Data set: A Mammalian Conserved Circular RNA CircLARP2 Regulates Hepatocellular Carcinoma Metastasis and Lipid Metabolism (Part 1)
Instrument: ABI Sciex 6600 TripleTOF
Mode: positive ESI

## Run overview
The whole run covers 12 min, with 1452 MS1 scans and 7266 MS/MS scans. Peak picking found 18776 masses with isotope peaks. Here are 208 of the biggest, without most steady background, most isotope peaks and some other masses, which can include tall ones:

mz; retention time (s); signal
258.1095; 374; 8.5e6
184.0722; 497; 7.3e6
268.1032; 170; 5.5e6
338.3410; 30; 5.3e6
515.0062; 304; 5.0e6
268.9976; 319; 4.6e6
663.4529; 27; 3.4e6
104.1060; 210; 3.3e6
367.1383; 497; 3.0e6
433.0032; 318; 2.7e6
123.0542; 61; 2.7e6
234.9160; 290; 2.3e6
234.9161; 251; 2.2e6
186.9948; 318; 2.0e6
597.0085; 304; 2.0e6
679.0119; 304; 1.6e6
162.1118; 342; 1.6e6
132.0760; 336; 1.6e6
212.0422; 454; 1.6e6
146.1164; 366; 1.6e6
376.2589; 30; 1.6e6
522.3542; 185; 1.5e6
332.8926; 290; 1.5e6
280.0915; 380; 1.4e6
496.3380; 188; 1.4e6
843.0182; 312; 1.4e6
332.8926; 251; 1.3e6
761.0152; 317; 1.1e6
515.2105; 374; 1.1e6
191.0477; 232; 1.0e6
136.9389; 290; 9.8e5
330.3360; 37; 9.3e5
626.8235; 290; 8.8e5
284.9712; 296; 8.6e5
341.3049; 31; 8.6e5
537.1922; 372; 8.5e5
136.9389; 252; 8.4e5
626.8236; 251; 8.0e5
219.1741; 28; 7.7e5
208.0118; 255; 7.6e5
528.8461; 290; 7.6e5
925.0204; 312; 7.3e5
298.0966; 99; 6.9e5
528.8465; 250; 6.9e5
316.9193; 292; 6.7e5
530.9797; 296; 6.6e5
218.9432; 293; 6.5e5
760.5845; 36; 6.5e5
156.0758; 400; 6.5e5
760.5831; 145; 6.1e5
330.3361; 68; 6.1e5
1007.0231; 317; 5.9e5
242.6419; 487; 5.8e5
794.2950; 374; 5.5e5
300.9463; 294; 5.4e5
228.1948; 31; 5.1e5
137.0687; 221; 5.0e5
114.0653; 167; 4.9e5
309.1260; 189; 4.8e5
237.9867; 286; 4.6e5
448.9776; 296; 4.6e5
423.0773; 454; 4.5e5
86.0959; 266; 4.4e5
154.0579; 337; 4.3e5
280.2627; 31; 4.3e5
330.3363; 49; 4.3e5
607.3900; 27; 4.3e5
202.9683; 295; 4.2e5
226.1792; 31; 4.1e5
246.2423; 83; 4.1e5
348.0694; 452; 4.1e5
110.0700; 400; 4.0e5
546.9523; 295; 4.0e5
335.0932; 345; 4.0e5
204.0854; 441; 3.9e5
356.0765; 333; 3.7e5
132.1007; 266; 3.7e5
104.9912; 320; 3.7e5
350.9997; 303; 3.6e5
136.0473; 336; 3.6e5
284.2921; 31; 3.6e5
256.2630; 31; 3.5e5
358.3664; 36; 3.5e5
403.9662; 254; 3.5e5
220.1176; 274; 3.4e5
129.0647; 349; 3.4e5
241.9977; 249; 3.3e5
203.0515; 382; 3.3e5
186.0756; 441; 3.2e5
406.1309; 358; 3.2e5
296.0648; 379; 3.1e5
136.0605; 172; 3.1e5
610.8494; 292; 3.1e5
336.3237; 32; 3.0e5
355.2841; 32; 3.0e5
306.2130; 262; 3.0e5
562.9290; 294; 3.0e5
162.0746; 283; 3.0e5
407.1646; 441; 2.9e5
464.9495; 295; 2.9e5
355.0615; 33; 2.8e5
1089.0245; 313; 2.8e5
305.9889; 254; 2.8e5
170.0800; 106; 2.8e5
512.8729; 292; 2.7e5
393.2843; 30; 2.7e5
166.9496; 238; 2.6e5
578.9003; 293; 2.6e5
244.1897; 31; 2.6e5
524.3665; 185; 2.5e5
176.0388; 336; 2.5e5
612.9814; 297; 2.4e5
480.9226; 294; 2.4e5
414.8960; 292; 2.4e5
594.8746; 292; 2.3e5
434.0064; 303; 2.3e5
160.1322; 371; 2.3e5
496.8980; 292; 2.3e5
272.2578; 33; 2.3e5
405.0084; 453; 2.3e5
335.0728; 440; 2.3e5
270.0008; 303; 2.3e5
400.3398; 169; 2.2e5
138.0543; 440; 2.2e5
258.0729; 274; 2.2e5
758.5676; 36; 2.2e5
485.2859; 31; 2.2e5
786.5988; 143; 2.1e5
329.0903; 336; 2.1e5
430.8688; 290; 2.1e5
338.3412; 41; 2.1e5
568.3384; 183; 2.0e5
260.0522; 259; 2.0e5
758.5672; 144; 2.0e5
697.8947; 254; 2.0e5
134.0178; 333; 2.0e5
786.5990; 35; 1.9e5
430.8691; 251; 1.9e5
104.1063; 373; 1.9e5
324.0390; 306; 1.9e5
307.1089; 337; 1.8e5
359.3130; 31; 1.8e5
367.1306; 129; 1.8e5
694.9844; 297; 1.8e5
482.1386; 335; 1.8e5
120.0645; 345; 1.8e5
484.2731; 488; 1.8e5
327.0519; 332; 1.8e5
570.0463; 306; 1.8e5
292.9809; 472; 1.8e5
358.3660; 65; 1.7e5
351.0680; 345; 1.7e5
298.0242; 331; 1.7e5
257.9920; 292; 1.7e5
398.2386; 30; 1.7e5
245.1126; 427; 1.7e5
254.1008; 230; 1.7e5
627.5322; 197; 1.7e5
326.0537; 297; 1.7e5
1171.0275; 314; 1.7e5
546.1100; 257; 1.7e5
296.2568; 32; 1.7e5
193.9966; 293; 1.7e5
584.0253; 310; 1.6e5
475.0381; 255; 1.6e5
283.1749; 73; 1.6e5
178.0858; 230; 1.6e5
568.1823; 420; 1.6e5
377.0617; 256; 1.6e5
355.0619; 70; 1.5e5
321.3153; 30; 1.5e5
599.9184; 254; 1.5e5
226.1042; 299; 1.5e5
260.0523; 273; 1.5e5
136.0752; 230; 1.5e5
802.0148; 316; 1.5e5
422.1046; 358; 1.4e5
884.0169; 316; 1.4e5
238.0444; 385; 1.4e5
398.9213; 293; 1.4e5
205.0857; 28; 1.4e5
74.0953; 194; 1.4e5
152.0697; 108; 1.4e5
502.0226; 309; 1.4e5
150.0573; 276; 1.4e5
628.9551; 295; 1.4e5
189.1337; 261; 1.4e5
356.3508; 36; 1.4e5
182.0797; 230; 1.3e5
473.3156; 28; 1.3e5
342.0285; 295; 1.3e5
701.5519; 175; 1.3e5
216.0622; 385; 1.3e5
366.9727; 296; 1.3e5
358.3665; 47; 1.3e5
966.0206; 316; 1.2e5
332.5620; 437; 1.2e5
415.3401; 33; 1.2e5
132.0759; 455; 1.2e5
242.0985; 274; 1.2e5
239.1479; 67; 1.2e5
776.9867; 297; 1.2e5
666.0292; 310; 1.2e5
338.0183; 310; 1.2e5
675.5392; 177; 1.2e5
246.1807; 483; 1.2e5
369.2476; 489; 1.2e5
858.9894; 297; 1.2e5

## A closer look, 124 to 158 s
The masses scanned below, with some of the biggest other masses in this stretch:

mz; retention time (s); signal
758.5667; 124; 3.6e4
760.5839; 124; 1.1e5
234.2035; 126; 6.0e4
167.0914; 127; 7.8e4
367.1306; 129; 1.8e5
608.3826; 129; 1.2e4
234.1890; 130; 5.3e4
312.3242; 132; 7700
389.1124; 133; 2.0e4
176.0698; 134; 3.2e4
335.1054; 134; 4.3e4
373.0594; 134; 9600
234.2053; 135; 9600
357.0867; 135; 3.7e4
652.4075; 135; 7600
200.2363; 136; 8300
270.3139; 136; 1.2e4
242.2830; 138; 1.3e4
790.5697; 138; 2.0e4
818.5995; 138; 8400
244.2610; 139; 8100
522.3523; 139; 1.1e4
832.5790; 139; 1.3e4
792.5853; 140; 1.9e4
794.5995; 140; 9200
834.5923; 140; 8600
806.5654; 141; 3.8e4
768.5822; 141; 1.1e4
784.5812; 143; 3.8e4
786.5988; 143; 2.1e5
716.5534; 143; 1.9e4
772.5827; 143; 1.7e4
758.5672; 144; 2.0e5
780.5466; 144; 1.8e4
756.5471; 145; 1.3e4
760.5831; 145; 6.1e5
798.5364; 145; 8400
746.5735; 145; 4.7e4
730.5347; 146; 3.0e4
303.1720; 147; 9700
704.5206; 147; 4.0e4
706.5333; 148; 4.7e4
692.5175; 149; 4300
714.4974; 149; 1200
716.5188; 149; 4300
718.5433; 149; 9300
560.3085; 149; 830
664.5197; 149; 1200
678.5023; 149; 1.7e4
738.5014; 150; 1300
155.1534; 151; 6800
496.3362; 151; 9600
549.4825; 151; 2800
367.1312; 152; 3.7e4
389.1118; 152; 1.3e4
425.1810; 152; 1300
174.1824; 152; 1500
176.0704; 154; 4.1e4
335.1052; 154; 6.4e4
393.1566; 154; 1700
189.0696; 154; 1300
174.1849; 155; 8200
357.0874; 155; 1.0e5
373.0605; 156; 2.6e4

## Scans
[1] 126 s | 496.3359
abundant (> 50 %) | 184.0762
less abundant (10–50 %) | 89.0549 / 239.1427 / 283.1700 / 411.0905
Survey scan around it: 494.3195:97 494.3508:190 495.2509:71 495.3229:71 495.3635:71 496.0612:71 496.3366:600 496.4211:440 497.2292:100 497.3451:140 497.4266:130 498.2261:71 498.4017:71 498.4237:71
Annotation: The ion is C24H51NO7P+. This scan alone may not settle the call. The spectrum may be mixed.
Fragment ions:
  184.0762: C12H10NO+

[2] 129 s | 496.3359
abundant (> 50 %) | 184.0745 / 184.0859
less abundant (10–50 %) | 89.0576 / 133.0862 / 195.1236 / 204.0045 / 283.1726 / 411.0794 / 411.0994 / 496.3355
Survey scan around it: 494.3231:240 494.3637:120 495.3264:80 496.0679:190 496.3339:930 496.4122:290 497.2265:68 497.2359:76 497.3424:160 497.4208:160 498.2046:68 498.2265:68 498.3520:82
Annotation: The ion is C24H51NO7P+. Class: Glycerophospholipids. This scan alone may not settle the call.

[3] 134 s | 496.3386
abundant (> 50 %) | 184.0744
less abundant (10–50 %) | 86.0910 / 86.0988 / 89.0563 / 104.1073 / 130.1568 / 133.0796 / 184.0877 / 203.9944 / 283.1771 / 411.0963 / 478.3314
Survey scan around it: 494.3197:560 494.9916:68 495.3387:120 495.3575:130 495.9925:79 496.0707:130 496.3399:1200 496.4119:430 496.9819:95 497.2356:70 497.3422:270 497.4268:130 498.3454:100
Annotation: Fragments are those of a lysophosphatidylcholine. Mass fits LPC 16:0, C24H50NO7P, as [M+H]+. The spectrum gives chain length, not branching or attachment site.
Fragment ions:
  104.1073: C5H14NO+
  478.3314: C24H49NO6P+ loss of H2O

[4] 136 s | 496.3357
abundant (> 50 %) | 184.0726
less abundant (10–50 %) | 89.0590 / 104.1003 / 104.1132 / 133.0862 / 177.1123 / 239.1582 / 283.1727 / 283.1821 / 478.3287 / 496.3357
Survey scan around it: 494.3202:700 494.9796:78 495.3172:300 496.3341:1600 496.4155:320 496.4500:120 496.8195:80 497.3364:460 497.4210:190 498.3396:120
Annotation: The ion is C24H51NO7P+. Possibly formed in the source.
Fragment ions:
  184.0726: C5H15NO4P+
  478.3287: C24H49NO6P+ loss of H2O
  496.3357: C24H51NO7P+ precursor

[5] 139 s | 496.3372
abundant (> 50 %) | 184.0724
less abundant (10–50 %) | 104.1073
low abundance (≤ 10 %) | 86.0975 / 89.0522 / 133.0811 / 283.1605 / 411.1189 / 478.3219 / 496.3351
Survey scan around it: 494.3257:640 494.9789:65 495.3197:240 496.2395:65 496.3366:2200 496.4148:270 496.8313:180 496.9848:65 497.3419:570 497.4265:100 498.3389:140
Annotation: Level 3: LPC 16:0 | C24H50NO7P | [M+H]+.
Fragment ions:
  104.1073: C5H14NO+
  184.0724: C5H15NO4P+
  496.3351: C24H51NO7P+ precursor

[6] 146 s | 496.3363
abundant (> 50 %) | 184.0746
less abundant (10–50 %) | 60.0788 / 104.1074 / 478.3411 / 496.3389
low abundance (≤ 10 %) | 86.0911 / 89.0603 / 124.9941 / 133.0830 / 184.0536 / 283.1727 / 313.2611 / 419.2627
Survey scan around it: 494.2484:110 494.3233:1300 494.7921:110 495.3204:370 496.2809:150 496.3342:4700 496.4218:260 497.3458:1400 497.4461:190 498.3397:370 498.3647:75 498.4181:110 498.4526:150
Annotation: [M+H]+ of LPC 16:0, C24H50NO7P (rule-based lipid annotation).
Fragment ions:
  104.1074: C5H14NO+
  496.3389: C24H51NO7P+ precursor

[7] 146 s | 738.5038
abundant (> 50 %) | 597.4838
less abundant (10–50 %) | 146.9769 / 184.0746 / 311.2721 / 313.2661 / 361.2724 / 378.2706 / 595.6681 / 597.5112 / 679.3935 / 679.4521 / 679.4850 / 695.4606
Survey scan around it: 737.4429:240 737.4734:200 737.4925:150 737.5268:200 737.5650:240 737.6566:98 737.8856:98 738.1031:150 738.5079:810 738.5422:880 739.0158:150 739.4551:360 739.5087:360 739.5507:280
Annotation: The ion is C39H74NNaO8P+. Class: Glycerophospholipids. This ion alone may not settle the call.
Fragment ions:
  597.4838: C37H66NaO4+
  695.4606: C37H69NaO8P+ loss of C2H5N

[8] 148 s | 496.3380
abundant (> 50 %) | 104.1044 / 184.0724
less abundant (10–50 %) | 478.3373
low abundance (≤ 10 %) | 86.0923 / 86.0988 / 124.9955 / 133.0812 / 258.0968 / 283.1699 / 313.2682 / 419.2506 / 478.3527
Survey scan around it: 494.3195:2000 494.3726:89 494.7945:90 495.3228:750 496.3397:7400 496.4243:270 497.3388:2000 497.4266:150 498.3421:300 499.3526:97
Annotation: The ion is C24H51NO7P+. This scan alone may not settle the call.

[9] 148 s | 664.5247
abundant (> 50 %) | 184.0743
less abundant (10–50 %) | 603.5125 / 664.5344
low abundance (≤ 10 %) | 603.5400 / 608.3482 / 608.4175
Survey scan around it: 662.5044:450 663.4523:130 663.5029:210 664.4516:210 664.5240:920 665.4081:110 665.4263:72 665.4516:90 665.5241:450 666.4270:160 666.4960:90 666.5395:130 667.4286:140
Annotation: Lipid: PC O-28:0 (C36H74NO7P, [M+H]+). Only the total of carbons and double bonds is known.
Fragment ions:
  603.5125: C35H72O5P+ loss of CH3NO2
  664.5344: C36H75NO7P+ precursor

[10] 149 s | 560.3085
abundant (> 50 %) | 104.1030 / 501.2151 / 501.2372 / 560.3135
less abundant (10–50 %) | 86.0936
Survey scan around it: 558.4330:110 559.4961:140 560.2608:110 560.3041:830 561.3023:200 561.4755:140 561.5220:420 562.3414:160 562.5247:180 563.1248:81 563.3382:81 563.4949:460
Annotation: The ion is C26H52KNO7P+. This scan alone may not settle the call.

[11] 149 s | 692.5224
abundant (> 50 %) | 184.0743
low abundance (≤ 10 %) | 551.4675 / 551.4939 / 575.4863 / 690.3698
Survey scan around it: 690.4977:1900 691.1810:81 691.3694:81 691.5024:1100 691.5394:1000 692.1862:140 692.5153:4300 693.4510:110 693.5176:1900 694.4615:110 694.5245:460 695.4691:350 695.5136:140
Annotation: [M+H]+ of PC 29:0, C37H74NO8P (rule-based lipid annotation).
Fragment ions:
  551.4675: C34H63O5+

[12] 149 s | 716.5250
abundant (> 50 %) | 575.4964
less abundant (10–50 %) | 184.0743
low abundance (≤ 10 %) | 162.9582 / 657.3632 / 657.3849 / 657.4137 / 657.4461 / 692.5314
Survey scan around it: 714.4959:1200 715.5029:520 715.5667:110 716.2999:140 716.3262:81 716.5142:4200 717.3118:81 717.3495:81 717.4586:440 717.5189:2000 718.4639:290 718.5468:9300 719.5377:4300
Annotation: C39H75NO8P+; most likely C39H74NO8P as [M+H]+. No structure assigned. Class: Glycerophospholipids. This scan alone may not settle the call.
Fragment ions:
  657.4461: C36H66O8P+ loss of C3H9N

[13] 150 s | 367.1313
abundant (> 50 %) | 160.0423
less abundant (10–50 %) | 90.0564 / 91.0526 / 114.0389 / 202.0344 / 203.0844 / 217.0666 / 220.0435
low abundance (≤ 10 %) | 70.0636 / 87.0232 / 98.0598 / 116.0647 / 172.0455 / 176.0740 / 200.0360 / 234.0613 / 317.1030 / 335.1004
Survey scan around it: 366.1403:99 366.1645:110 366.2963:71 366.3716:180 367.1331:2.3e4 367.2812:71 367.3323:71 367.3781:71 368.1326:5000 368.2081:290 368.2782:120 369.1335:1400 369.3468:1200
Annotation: C17H23N2O5S+; most likely C17H22N2O5S as [M+H]+. No structure assigned. This scan alone may not settle the call.
Possible structures for C17H22N2O5S [M+H]+ (probability):
  COC(=O)C(NC(=O)Cc1ccccc1)C1NC(C(=O)O)C(C)(C)S1 (34%)
  other (66%)
Fragment ions:
  70.0636: C4H8N+
  90.0564: C3H8NO2+
  98.0598: C5H8NO+
  160.0423: C6H10NO2S+
  176.0740: C7H14NO2S+
  200.0360: C8H10NO3S+
  220.0435: C11H10NO2S+

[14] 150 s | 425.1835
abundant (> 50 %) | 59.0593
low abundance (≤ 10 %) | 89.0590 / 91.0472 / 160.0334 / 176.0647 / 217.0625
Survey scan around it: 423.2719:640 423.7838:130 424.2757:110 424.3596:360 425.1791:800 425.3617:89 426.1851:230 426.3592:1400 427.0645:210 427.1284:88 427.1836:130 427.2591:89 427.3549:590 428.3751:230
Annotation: Low-mass fragments fit 89.0590 C4H9O2+, 59.0593 C2H7N2+. No formula scored well. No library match.

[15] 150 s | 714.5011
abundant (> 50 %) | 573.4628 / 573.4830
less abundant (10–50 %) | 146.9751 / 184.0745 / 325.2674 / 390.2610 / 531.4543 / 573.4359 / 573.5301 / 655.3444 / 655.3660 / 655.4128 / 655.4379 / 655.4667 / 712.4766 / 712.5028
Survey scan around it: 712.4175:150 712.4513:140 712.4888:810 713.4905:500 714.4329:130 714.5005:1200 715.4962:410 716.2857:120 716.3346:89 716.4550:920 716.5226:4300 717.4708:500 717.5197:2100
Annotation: Appears at about the same time as scan 11, and the two masses fit one molecule, C37H74NO8P, as [M+H]+ there and [M+Na]+ here. From this scan alone: Tentative composition C39H73NO8P+. This scan alone may not settle the call.
Fragment ions:
  573.4628: C33H66O5P+
  573.4830: C37H65O4+
  655.4379: C36H64O8P+ loss of C3H9N
  655.4667: C37H68O7P+ loss of C2H5NO

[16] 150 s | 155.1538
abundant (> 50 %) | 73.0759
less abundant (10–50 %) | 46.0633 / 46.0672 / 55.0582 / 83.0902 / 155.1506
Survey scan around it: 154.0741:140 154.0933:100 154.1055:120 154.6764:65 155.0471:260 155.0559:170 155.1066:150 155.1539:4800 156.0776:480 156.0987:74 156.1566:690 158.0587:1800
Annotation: Tentative composition C9H19N2+. This scan alone may not settle the call.
Possible structures for C9H18N2 [M+H]+ (probability):
  N'-cyclohexyl-N,N-dimethylmethanimidamide, CN(C)C=NC1CCCCC1 (17%)
  other (83%)
Fragment ions:
  73.0759: C3H9N2+ loss of C6H10

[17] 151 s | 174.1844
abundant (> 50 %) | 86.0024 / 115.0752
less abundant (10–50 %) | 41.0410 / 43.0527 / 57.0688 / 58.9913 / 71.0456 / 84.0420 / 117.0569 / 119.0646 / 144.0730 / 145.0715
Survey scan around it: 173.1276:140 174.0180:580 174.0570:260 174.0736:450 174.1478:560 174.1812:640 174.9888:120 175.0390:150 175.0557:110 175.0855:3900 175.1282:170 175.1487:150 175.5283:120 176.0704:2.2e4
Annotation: The ion is C10H24NO+. This scan alone may not settle the call. Much of the strong signal is not assigned to this ion.

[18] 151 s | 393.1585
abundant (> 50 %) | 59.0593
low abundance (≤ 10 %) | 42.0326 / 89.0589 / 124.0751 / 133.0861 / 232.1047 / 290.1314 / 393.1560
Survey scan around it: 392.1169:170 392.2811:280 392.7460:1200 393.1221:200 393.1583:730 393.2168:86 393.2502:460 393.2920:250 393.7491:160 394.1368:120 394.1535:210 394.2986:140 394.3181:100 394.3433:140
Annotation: Low-mass fragments fit 89.0589 C4H9O2+, 59.0593 C2H7N2+, 42.0326 C2H4N+. Candidate ion formulas, none certain: C18H25N4O4S+ 0.20. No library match. The spectrum may be mixed.

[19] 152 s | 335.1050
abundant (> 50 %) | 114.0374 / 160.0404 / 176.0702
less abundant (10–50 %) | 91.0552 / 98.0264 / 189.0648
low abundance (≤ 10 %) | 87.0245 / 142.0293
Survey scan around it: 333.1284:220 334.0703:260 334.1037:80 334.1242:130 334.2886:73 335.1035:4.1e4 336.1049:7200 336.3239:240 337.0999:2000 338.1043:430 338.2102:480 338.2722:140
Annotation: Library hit: Penicillin G; C16H18N2O4S; [M+H]+; CC1(C)SC2C(N=C(O)Cc3ccccc3)C(=O)N2C1C(=O)O.
Fragment ions:
  91.0552: C7H7+ benzyl/tropylium
  114.0374: C5H8NS+
  160.0404: C9H6NO2+
  176.0702: C10H10NO2+
  189.0648: C10H9N2O2+

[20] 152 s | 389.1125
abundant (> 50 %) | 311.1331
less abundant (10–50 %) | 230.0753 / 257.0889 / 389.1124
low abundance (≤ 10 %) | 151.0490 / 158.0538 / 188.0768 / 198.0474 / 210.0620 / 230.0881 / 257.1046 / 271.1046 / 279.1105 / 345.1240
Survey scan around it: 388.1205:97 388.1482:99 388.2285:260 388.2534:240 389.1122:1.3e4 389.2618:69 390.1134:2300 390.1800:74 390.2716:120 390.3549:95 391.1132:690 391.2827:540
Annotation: Comes out with scan 13, and the two masses fit one molecule, C17H22N2O5S, as [M+H]+ there and [M+Na]+ here. That would make the ion C17H22N2NaO5S+.

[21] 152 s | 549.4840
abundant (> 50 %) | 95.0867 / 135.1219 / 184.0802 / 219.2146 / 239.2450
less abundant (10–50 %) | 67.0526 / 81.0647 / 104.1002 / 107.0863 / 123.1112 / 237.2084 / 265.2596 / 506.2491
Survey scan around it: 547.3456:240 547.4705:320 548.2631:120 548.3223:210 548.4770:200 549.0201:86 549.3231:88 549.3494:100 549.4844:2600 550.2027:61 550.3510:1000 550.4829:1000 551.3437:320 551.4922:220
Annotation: Tentative composition C35H65O4+. This scan alone may not settle the call.

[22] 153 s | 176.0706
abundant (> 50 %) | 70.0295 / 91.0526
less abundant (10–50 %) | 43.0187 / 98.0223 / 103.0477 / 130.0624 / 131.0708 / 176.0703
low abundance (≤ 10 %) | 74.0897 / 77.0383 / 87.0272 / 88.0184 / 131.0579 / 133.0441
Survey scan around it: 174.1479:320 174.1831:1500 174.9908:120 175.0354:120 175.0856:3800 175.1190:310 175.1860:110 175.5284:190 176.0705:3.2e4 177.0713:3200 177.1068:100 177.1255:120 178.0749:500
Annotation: Elutes with scan 19, which has this ion among its fragments, so it may be a piece formed before the scan. From this scan alone: The ion is C10H10NO2+. Possibly formed in the source.
Fragment ions:
  43.0187: C2H3O+
  70.0295: C3H4NO+
  91.0526: C7H7+ loss of C3H3NO2
  98.0223: C4H4NO2+ loss of C6H6
  176.0703: C10H10NO2+ precursor

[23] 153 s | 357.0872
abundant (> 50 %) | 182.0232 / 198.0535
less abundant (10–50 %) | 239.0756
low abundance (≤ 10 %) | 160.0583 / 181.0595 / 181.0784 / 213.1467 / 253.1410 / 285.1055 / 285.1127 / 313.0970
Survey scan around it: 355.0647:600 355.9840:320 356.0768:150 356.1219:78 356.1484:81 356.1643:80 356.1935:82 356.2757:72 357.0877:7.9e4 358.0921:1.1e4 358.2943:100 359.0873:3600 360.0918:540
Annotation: Elutes with scan 19, and the two masses fit one molecule, C16H18N2O4S, as [M+H]+ there and [M+Na]+ here. [M+Na]+ of C16H18N2O4S; probably Penicillin G, CC1(C)SC2C(NC(=O)Cc3ccccc3)C(=O)N2C1C(=O)O or a near isomer.
Fragment ions:
  160.0583: C4H11NNaO4+
  313.0970: C15H18N2NaO2S+ loss of CO2

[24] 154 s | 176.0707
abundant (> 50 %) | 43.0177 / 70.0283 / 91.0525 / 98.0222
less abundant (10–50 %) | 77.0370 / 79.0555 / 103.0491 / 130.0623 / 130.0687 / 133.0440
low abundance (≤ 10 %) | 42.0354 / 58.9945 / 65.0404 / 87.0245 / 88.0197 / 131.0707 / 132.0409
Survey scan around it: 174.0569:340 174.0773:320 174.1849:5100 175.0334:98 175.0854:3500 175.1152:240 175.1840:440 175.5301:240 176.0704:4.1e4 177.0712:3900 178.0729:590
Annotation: Comes out with scan 19, which has this ion among its fragments, so it may be a piece broken off in the ion source. From this scan alone: The ion is C10H10NO2+. Possibly formed in the source.
Fragment ions:
  43.0177: C2H3O+
  70.0283: C3H4NO+
  77.0370: C6H5+ loss of C4H5NO2
  79.0555: C6H7+ loss of C4H3NO2
  98.0222: C4H4NO2+ loss of C6H6

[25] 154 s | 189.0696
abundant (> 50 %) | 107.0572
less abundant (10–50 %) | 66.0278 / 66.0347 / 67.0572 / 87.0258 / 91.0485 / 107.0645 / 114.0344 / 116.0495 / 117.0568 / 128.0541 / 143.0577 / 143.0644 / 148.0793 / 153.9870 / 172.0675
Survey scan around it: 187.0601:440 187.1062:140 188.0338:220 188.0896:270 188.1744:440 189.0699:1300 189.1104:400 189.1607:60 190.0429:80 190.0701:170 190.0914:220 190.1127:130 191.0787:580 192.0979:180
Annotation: Losses from the precursor: CH2O2 to 143.0644. Low-mass fragments fit 66.0347 C4H4N+. No formula scored well. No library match.

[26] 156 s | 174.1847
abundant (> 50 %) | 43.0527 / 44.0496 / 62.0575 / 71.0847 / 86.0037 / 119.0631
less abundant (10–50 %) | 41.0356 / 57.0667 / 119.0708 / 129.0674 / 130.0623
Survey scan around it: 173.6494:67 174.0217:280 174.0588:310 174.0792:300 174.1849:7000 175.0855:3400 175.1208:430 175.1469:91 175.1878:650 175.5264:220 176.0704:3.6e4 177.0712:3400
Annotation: C10H24NO+; most likely C10H23NO as [M+H]+. No structure assigned.

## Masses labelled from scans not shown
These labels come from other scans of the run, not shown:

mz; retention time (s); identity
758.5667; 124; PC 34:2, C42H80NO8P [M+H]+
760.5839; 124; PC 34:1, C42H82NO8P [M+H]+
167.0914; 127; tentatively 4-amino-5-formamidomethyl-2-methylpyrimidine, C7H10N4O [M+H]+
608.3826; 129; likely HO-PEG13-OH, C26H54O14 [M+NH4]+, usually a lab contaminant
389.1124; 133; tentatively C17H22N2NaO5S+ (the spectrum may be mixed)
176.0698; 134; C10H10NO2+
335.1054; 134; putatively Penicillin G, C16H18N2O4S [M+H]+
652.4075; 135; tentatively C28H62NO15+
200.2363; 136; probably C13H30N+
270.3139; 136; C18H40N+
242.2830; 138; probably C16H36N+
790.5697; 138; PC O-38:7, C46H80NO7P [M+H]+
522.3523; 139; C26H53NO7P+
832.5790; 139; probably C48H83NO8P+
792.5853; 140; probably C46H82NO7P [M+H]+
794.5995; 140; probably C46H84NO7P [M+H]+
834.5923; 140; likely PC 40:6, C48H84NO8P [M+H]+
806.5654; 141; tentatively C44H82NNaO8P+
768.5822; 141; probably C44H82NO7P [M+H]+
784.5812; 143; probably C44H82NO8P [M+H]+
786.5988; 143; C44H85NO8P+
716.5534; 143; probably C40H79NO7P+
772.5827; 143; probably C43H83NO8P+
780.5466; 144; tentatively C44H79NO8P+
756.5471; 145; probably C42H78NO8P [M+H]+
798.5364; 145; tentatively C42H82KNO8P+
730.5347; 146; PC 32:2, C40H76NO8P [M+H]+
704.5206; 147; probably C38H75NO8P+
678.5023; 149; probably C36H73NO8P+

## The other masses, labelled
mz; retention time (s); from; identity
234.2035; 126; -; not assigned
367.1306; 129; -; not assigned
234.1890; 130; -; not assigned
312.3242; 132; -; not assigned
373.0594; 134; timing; probably [M+K]+ of the molecule that gives 335.1054 (putatively Penicillin G)
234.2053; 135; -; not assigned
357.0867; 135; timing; probably [M+Na]+ of the molecule that gives 335.1054 (putatively Penicillin G)
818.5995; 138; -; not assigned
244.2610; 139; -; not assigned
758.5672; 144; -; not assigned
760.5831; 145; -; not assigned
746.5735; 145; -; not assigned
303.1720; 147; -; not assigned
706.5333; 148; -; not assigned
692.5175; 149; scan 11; PC 29:0, C37H74NO8P [M+H]+
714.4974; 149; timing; probably [M+Na]+ of the molecule that gives 692.5175 (PC 29:0)
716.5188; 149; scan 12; probably C39H74NO8P [M+H]+
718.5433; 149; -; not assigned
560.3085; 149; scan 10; probably C26H52KNO7P+
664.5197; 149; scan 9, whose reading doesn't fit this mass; not assigned
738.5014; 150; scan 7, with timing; probably [M+Na]+ of the molecule that gives 716.5188 (C39H74NO8P)
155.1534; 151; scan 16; tentatively C9H19N2+
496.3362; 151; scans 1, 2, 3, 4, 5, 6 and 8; LPC 16:0, C24H50NO7P [M+H]+
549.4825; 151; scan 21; tentatively C35H65O4+
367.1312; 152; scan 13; probably C17H22N2O5S [M+H]+
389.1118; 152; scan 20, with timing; probably [M+Na]+ of the molecule that gives 367.1312 (C17H22N2O5S)
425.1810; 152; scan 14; not assigned
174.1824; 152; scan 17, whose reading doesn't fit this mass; not assigned
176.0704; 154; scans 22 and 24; C10H10NO2+
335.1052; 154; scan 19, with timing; probably [M+H]+ of the molecule that gives 357.0874 (likely Penicillin G or an isomer)
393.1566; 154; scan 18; not assigned
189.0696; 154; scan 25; not assigned
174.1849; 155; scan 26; probably C10H23NO [M+H]+
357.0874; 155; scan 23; likely Penicillin G or an isomer, C16H18N2O4S [M+Na]+
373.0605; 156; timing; probably [M+K]+ of the molecule that gives 357.0874 (likely Penicillin G or an isomer)

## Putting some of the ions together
- At 134 s, 3 masses probably come from one molecule, putatively Penicillin G (C16H18N2O4S): 335.1054 [M+H]+, 357.0867 [M+Na]+ and 373.0594 [M+K]+.
- At 149 s, 2 masses probably come from one molecule, PC 29:0 (C37H74NO8P): 692.5175 [M+H]+ and 714.4974 [M+Na]+.
- At 149 s, 2 masses probably come from one molecule, C39H74NO8P: 716.5188 [M+H]+ and 738.5014 [M+Na]+.
- At 152 s, 2 masses probably come from one molecule, C17H22N2O5S: 367.1312 [M+H]+ and 389.1118 [M+Na]+.
- At 155 s, 3 masses probably come from one molecule, likely Penicillin G or an isomer (C16H18N2O4S): 357.0874 [M+Na]+, 335.1052 [M+H]+ and 373.0605 [M+K]+.